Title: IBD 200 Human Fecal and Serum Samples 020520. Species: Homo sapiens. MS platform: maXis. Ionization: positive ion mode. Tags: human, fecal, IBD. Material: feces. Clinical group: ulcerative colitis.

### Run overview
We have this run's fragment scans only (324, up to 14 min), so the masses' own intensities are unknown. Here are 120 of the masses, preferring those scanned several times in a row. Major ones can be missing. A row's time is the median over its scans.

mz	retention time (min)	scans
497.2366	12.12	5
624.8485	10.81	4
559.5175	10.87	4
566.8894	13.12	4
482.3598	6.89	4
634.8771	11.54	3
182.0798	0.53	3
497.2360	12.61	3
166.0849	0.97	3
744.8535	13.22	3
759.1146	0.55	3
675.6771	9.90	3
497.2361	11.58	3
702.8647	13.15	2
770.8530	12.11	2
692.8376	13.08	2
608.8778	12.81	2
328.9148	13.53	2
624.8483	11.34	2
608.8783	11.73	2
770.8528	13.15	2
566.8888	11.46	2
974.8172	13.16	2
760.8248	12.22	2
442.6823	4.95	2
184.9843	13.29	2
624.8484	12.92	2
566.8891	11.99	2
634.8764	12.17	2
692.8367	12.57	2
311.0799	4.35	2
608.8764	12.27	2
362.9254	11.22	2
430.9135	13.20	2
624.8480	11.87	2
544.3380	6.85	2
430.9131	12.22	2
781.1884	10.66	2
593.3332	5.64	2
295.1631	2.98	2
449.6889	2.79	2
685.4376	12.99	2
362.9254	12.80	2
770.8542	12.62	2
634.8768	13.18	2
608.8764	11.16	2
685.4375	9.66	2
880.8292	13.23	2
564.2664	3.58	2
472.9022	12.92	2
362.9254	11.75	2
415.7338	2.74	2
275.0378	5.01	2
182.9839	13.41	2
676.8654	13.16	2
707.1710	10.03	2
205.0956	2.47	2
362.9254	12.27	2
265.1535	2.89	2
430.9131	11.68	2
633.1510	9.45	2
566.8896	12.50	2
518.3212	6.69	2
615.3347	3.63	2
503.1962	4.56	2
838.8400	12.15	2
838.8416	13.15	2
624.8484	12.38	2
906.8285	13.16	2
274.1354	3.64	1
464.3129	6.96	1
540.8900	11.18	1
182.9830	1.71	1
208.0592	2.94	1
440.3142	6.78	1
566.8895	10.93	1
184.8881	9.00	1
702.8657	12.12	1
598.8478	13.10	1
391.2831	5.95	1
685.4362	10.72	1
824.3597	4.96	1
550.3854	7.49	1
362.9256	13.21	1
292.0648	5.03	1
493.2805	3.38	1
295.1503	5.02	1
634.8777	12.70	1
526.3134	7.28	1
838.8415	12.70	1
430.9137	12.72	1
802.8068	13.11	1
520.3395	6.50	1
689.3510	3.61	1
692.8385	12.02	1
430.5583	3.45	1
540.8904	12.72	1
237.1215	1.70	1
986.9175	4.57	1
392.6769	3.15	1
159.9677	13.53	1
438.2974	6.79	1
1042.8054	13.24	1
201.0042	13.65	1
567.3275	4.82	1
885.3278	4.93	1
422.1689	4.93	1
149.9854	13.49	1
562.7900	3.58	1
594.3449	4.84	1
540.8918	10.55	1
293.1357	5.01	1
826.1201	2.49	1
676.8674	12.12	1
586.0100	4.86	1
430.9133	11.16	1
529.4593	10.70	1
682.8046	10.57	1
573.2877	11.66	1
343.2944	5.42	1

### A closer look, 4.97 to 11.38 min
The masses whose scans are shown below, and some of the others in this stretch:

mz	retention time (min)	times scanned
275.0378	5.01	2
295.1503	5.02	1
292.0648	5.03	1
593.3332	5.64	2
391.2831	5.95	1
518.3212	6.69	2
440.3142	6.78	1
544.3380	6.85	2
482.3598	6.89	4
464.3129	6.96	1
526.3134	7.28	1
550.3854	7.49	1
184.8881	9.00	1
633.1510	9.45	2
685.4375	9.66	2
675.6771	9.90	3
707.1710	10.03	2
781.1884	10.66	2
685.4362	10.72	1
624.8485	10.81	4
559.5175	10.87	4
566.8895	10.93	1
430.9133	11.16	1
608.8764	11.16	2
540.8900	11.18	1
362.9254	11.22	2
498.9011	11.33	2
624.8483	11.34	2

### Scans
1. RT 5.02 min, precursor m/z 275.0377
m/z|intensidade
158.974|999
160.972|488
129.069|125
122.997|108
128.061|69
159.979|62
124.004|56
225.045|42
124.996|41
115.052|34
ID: Best ion formula, uncertain: C16H13Cl2+. Estimated probability 0.65.

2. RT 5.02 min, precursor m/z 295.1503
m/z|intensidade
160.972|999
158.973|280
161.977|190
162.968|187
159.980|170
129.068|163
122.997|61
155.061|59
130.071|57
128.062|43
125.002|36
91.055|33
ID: Best ion formula, uncertain: C14H24NaO5+. Some main peaks are unassigned, so the spectrum may be mixed.

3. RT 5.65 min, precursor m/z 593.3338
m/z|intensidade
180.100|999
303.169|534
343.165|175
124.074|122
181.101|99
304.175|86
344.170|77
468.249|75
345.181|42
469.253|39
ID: Tentatively Urobilinogen, CCC1=C(C)C(Cc2[nH]c(Cc3[nH]c(CC4NC(=O)C(C)=C4CC)c(C)c3CCC(=O)O)c(CCC(=O)O)c2C)NC1=O (C33H44N4O6, [M+H]+). Estimated probability 0.65. Likely class: Tetrapyrroles and derivatives.
Ranked candidates for C33H44N4O6 [M+H]+:
  Urobilinogen, CCC1=C(C)C(Cc2[nH]c(Cc3[nH]c(CC4NC(=O)C(C)=C4CC)c(C)c3CCC(=O)O)c(CCC(=O)O)c2C)NC1=O: 0.65
  CCC1=C(C)C(Cc2[nH]c(Cc3[nH]c(CC4NC(=O)C(CC)=C4C)c(C)c3CCC(=O)O)c(CCC(=O)O)c2C)NC1=O: 0.06
  other: 0.29

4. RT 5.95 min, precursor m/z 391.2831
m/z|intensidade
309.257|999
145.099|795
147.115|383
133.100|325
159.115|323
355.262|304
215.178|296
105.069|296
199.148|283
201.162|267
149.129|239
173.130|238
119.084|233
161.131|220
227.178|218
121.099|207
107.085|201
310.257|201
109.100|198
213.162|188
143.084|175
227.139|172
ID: Tentatively 12-Ketolithocholic acid, CC(CCC(=O)O)C1CCC2C3CCC4CC(O)CCC4(C)C3CC(=O)C12C (C24H38O4, [M+H]+). Estimated probability 0.55. Likely class: Steroids and steroid derivatives.
Ranked candidates for C24H38O4 [M+H]+:
  12-Ketolithocholic acid, CC(CCC(=O)O)C1CCC2C3CCC4CC(O)CCC4(C)C3CC(=O)C12C: 0.55
  CC(CC(O)C(=O)O)C1CCC2C3CCC4CCCCC4(C)C3CC(=O)C12C: 0.05
  7beta-Hydroxy-12-oxo-5beta-cholan-24-oic Acid, CC(CCC(=O)O)C1CCC2C3C(O)CC4CCCCC4(C)C3CC(=O)C12C: 0.04
  other: 0.36

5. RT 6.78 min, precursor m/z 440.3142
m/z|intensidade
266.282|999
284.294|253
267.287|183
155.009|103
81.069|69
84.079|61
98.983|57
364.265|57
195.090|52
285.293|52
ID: Low-mass fragments fit 84.079 C5H10N+, 81.069 C6H9+. Candidate ion formulas, none certain: C21H47NO6P+, score 0.17.

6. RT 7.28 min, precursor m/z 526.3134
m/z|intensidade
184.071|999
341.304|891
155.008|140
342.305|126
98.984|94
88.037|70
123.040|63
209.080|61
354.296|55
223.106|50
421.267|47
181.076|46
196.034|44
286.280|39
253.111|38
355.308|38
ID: Fragments: 354.296 C21H40NO3+, 341.304 C21H41O3+, 209.080 C11H13O4+, 184.071 C5H15NO4P+, 155.008 C3H8O5P+, 98.984 H4O4P+. A weak lead: LPS 18:0, C24H48NO9P, [M+H]+. Estimated probability 0.55.

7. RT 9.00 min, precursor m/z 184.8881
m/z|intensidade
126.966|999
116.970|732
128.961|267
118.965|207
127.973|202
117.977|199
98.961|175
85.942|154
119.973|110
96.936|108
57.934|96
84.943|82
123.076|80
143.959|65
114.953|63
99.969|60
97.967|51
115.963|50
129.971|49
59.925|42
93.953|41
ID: Reads as inorganic or metal-containing ion. Estimated probability 0.80.

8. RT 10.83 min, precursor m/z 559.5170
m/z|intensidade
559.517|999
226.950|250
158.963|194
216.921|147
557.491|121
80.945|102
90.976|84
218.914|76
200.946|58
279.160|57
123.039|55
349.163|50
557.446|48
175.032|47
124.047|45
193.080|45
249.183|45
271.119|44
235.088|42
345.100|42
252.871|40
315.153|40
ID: Reads as inorganic or metal-containing ion. This scan alone may not settle the call. Estimated probability 0.78.

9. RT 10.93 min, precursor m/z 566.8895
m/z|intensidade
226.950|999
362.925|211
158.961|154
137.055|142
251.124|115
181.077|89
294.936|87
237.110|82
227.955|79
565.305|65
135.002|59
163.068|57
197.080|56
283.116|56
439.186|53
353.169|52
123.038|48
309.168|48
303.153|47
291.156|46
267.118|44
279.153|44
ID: Reads as salt cluster ion. This scan alone may not settle the call. Estimated probability 0.75.

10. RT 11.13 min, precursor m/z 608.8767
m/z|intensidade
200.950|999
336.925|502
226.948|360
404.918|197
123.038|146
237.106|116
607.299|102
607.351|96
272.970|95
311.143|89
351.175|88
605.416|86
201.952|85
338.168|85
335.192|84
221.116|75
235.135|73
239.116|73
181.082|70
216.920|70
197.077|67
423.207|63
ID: Reads as inorganic or metal-containing ion. This scan alone may not settle the call. Estimated probability 0.75.

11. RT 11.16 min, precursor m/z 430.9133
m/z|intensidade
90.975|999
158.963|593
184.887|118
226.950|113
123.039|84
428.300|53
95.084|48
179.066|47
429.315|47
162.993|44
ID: Reads as salt cluster ion. Estimated probability 0.84.

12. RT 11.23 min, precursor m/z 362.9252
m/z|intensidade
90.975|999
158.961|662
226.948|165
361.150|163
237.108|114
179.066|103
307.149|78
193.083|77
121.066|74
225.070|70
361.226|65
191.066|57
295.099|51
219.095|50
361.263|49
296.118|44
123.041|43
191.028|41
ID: Reads as salt cluster ion. Estimated probability 0.80.

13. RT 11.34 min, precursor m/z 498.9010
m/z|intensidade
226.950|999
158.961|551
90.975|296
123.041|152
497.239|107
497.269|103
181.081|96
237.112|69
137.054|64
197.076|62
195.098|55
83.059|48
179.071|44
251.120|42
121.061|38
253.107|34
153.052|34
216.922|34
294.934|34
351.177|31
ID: Reads as salt cluster ion. Estimated probability 0.64.

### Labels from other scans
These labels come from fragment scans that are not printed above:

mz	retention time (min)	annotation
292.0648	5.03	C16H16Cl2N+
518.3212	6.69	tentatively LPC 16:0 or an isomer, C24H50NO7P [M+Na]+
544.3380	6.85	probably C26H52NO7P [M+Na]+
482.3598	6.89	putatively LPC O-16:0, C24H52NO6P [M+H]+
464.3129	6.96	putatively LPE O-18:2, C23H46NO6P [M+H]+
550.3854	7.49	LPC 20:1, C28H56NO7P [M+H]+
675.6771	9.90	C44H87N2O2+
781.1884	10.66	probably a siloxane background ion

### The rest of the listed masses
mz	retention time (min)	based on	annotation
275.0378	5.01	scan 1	tentatively C16H13Cl2+
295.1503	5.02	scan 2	tentatively C14H24NaO5+ (the spectrum may be mixed)
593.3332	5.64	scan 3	tentatively Urobilinogen, C33H44N4O6 [M+H]+
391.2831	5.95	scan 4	tentatively 12-Ketolithocholic acid, C24H38O4 [M+H]+
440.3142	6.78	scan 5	no label
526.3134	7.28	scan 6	tentatively LPS 18:0, C24H48NO9P [M+H]+
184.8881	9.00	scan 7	probably an inorganic or metal-containing ion
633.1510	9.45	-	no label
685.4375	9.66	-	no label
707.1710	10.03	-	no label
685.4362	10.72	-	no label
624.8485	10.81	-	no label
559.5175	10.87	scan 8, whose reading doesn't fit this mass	no label
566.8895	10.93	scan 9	probably a salt cluster ion
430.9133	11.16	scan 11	probably a salt cluster ion
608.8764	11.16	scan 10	probably an inorganic or metal-containing ion
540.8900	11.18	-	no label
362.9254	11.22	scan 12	probably a salt cluster ion
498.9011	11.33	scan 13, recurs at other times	probably a salt cluster ion (perhaps background, or a peak's tail)
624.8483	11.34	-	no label